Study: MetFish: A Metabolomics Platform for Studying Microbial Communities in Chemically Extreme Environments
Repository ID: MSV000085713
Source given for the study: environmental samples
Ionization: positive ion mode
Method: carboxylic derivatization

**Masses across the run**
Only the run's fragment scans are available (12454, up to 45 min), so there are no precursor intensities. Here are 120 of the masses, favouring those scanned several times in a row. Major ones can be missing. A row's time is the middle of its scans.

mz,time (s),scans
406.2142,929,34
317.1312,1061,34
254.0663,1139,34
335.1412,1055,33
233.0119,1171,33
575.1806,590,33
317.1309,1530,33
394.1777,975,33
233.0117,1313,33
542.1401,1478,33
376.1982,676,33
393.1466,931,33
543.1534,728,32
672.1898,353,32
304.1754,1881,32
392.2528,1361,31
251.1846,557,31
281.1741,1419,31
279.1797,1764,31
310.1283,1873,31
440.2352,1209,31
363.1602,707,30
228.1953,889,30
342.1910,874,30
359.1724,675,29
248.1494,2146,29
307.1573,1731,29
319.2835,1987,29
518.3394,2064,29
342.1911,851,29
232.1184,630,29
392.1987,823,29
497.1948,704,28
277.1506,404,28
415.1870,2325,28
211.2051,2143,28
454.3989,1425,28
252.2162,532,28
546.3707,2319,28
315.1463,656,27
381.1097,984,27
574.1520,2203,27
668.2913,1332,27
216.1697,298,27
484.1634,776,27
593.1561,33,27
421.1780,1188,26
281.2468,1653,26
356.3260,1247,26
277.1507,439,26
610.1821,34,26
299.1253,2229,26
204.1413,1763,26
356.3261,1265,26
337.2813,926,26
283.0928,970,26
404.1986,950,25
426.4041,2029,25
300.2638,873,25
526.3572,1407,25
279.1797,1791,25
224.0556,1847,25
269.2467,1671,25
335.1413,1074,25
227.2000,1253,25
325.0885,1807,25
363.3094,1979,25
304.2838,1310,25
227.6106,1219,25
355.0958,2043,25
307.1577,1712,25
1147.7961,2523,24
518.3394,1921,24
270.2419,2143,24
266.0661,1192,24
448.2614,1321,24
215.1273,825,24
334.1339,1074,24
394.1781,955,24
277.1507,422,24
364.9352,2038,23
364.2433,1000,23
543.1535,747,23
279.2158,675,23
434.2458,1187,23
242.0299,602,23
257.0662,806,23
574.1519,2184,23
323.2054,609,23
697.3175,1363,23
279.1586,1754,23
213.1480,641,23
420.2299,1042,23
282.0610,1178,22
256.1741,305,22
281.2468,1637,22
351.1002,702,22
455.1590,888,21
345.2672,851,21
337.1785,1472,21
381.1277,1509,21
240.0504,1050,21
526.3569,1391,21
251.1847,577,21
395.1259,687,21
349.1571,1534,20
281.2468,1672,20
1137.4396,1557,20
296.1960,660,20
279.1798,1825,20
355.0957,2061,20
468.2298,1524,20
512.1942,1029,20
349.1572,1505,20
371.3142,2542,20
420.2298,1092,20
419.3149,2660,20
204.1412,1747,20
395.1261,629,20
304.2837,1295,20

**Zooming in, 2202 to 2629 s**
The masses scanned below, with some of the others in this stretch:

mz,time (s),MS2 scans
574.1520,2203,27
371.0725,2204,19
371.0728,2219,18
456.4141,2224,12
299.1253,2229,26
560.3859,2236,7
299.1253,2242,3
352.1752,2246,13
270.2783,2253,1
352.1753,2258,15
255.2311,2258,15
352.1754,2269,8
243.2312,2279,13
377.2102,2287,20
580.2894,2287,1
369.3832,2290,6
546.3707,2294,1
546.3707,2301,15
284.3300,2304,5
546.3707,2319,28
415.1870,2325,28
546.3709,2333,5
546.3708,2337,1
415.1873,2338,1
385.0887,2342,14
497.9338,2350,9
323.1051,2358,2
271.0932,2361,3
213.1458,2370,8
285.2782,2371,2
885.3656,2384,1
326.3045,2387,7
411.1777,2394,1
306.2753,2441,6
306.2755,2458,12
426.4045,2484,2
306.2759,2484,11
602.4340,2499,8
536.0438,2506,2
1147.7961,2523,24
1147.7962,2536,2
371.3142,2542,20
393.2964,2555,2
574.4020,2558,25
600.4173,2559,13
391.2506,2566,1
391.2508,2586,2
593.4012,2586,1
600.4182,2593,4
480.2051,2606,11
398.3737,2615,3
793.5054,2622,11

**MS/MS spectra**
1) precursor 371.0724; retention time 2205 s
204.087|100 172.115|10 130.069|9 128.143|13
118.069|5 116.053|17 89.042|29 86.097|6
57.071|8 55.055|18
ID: Small ions: 128.143 C8H18N+, 86.097 C5H12N+, 57.071 C4H9+. Ranked ion formulas (unconfirmed): C15H19N2O5S2+ 0.22.

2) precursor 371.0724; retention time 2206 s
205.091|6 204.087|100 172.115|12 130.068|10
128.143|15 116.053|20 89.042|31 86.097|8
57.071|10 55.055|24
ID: Small ions: 128.143 C8H18N+, 86.097 C5H12N+. Ranked ion formulas (unconfirmed): C15H19N2O5S2+ 0.21.

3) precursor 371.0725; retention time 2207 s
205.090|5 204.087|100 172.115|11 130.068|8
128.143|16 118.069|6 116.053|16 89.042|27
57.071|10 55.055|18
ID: Small ions: 128.143 C8H18N+. Ranked ion formulas (unconfirmed): C15H19N2O5S2+ 0.15.

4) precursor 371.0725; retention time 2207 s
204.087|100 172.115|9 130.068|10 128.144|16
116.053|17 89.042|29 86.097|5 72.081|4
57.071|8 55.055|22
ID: Small ions: 128.144 C8H18N+, 57.071 C4H9+, 55.055 C4H7+. Ranked ion formulas (unconfirmed): C15H19N2O5S2+ 0.21.

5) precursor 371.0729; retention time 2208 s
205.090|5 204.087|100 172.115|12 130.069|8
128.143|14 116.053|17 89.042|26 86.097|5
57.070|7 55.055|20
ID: Small ions: 128.143 C8H18N+, 86.097 C5H12N+, 57.070 C4H9+.

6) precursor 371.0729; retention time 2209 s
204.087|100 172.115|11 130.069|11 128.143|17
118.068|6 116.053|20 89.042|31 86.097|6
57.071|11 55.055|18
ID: Small ions: 128.143 C8H18N+, 86.097 C5H12N+, 57.071 C4H9+.

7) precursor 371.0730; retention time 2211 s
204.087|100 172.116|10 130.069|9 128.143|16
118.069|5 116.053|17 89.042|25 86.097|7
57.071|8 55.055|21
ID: Small ions: 128.143 C8H18N+, 86.097 C5H12N+, 57.071 C4H9+. Ranked ion formulas (unconfirmed): C15H19N2O5S2+ 0.08.

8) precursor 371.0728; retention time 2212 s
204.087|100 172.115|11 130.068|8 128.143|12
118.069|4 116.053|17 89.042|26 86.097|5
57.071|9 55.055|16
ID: Small ions: 128.143 C8H18N+, 86.097 C5H12N+.

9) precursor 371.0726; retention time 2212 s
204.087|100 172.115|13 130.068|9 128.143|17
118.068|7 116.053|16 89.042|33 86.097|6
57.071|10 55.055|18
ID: Small ions: 128.143 C8H18N+, 86.097 C5H12N+, 57.071 C4H9+. Ranked ion formulas (unconfirmed): C15H19N2O5S2+ 0.13.

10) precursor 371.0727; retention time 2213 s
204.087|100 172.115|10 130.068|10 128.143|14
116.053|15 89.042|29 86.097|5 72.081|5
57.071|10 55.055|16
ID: Small ions: 128.143 C8H18N+. Ranked ion formulas (unconfirmed): C15H19N2O5S2+ 0.09.

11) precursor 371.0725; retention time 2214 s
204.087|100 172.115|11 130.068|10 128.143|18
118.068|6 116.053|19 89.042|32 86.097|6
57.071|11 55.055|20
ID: Small ions: 128.143 C8H18N+, 86.097 C5H12N+. Ranked ion formulas (unconfirmed): C15H19N2O5S2+ 0.13.

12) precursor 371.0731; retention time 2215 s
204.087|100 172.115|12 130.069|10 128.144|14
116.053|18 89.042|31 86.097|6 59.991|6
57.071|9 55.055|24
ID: Small ions: 128.144 C8H18N+, 86.097 C5H12N+.

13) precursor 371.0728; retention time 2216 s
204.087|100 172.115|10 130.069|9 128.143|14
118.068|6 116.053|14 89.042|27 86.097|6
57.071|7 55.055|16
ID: Small ions: 128.143 C8H18N+, 86.097 C5H12N+.

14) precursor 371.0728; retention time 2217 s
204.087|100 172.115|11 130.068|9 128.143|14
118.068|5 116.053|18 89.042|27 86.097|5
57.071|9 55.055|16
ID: Small ions: 128.143 C8H18N+, 86.097 C5H12N+.

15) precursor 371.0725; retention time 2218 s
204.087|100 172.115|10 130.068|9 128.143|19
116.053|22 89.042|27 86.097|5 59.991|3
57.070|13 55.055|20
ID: Small ions: 128.143 C8H18N+, 57.070 C4H9+. Ranked ion formulas (unconfirmed): C15H19N2O5S2+ 0.15.

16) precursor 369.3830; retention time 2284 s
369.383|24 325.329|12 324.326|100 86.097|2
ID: Ion formula C23H49N2O+; adduct and structure open.

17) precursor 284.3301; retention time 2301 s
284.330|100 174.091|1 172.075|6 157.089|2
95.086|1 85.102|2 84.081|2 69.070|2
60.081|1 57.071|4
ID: Best ion formula, uncertain: C19H42N+. This spectrum alone may not be enough to confirm it.

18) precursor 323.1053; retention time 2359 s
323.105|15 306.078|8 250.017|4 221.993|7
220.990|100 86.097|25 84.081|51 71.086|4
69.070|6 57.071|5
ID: Best ion formula, uncertain: C15H19N2O4S+.
Assigned peaks:
- 57.071 C4H9+
- 69.070 C5H9+
- 71.086 C5H11+
- 84.081 C5H10N+
- 86.097 C5H12N+
- 250.017 C11H8NO4S+
- 323.105 C15H19N2O4S+ precursor

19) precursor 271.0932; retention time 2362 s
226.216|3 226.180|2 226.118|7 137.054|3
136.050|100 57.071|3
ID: Possibly a dimer of the ion at 136.050. Small ions: 136.050 C6H6N3O+. Ranked ion formulas (unconfirmed): C12H11N6O2+ 0.43.

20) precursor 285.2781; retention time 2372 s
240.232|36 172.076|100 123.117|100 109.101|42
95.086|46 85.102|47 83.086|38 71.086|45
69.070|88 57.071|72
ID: Small ions: 85.102 C6H13+, 83.086 C6H11+, 71.086 C5H11+, 69.070 C5H9+.

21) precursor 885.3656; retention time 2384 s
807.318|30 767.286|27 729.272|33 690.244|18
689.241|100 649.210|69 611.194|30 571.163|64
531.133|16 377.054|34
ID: Best ion formula, uncertain: C53H59O8P2+. A better scan would help confirm this.

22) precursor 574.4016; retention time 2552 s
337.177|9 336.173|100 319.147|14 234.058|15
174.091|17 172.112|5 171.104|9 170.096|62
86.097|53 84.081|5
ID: C33H56N3O3S+; most likely C33H55N3O3S as [M+H]+. No structure assigned. Likely class: Naphthalenes.
Assigned peaks:
- 84.081 C5H10N+
- 86.097 C5H12N+
- 170.096 C12H12N+
- 172.112 C12H14N+
- 174.091 C11H12NO+
- 234.058 C12H12NO2S+
Chance of each structure for C33H55N3O3S [M+H]+:
- 0.22 CCCCCCCCCCCCCCCC(=O)NCCCCCNS(=O)(=O)c1cccc2c(N(C)C)cccc12 (in silico)
- 0.78 not listed

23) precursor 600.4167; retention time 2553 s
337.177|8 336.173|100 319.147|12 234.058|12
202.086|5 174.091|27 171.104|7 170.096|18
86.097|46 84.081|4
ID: C35H58N3O3S+; most likely C35H57N3O3S as [M+H]+. No structure assigned.

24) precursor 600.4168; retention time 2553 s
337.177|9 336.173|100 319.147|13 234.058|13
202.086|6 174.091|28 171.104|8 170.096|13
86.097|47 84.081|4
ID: C35H58N3O3S+; most likely C35H57N3O3S as [M+H]+. No structure assigned.

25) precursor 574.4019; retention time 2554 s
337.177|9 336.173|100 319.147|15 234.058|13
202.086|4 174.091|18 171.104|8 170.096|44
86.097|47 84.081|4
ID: C33H56N3O3S+; most likely C33H55N3O3S as [M+H]+. No structure assigned. Likely class: Naphthalenes.
Assigned peaks:
- 84.081 C5H10N+
- 86.097 C5H12N+
- 170.096 C12H12N+
- 174.091 C11H12NO+
- 234.058 C12H12NO2S+
Chance of each structure for C33H55N3O3S [M+H]+:
- 0.22 CCCCCCCCCCCCCCCC(=O)NCCCCCNS(=O)(=O)c1cccc2c(N(C)C)cccc12 (in silico)
- 0.78 not listed

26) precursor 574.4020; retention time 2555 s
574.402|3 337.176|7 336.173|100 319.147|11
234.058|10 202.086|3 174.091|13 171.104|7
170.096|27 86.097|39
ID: C33H56N3O3S+; most likely C33H55N3O3S as [M+H]+. No structure assigned.

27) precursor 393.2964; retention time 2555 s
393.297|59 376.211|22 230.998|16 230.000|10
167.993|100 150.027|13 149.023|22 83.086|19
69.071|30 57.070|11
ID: Ion formula C22H42NaO4+; adduct and structure open. This ion alone may not settle the call. Some main peaks are unassigned, so the spectrum may be mixed.

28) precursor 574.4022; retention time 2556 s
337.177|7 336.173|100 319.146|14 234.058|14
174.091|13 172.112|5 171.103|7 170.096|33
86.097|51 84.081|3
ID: C33H56N3O3S+; most likely C33H55N3O3S as [M+H]+. No structure assigned.

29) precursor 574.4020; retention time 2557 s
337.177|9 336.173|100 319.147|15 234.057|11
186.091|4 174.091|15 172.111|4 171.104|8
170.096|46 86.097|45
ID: C33H56N3O3S+; most likely C33H55N3O3S as [M+H]+. No structure assigned.

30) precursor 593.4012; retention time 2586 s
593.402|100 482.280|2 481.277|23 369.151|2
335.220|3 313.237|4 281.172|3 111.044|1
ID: C32H58NaO8+; most likely C32H58O8 as [M+Na]+. No structure assigned.

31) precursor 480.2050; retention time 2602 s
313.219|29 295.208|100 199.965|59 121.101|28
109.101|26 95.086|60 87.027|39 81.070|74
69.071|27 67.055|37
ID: Small ions: 121.101 C9H13+, 109.101 C8H13+, 95.086 C7H11+, 81.070 C6H9+, 69.071 C5H9+, 67.055 C5H7+.

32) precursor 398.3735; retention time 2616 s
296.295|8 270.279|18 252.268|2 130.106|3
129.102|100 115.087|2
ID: Best ion formula, uncertain: C23H48N3O2+.
Assigned peaks:
- 129.102 C6H13N2O+
- 270.279 C17H36NO+
- 296.295 C19H38NO+

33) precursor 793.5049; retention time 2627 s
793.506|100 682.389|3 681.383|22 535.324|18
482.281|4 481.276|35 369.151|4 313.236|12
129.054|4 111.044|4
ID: Best ion formula, uncertain: C42H74NaO12+.
Assigned peaks:
- 111.044 C6H7O2+
- 129.054 C6H9O3+
- 313.236 C16H34NaO4+
- 535.324 C28H48NaO8+
- 681.383 C34H58NaO12+
- 793.506 C42H74NaO12+ precursor
Chance of each structure for C42H74O12 [M+Na]+:
- 0.11 CCCCC(CC)COC(=O)CCCCC(=O)OCC(C)COC(=O)CCCCC(=O)OCC(C)COC(=O)CCCCC(=O)OCC(CC)CCCC (in silico)
- 0.89 not listed

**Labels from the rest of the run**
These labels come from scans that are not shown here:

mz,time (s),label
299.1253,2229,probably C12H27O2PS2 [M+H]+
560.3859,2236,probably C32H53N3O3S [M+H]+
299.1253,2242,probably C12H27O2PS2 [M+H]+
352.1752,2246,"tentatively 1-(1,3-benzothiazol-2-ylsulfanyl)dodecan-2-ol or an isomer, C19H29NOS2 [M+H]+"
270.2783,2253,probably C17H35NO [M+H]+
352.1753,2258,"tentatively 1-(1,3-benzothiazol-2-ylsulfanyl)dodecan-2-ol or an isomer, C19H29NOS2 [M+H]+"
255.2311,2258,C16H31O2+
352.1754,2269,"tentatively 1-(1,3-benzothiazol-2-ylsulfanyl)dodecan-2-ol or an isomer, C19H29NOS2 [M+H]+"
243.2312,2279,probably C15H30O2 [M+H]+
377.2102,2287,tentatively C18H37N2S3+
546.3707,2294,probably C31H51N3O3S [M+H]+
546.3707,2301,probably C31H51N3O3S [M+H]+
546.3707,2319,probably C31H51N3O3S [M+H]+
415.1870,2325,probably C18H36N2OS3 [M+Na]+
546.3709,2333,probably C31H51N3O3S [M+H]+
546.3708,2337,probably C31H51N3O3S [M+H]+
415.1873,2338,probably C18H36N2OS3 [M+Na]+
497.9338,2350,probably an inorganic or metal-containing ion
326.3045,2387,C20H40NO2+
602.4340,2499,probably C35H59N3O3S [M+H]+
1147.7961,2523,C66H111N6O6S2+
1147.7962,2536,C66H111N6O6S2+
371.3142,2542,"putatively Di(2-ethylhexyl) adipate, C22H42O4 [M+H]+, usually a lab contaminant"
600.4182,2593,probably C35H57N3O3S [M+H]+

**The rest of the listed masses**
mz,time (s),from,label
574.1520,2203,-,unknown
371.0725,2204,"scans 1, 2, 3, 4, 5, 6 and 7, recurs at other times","unknown (perhaps background, or a peak's tail)"
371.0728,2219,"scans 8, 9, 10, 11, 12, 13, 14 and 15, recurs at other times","unknown (perhaps background, or a peak's tail)"
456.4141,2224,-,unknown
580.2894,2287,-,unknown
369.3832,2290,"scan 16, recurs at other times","probably C23H49N2O+ (perhaps background, or a peak's tail)"
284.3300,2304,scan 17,tentatively C19H42N+
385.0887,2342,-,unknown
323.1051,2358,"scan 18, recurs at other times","tentatively C15H19N2O4S+ (perhaps background, or a peak's tail)"
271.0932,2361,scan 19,unknown
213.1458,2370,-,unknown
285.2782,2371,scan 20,unknown
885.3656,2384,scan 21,tentatively C53H59O8P2+
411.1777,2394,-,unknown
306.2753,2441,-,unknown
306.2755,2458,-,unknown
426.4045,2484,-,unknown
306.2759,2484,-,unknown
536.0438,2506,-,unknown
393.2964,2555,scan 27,probably C22H42NaO4+ (the spectrum may be mixed)
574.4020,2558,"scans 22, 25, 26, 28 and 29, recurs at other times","probably C33H55N3O3S [M+H]+ (perhaps background, or a peak's tail)"
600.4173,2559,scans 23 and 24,probably C35H57N3O3S [M+H]+
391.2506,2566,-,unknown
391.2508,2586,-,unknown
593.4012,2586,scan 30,probably C32H58O8 [M+Na]+
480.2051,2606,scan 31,unknown
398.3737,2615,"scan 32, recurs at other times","tentatively C23H48N3O2+ (perhaps background, or a peak's tail)"
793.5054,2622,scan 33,tentatively C42H74NaO12+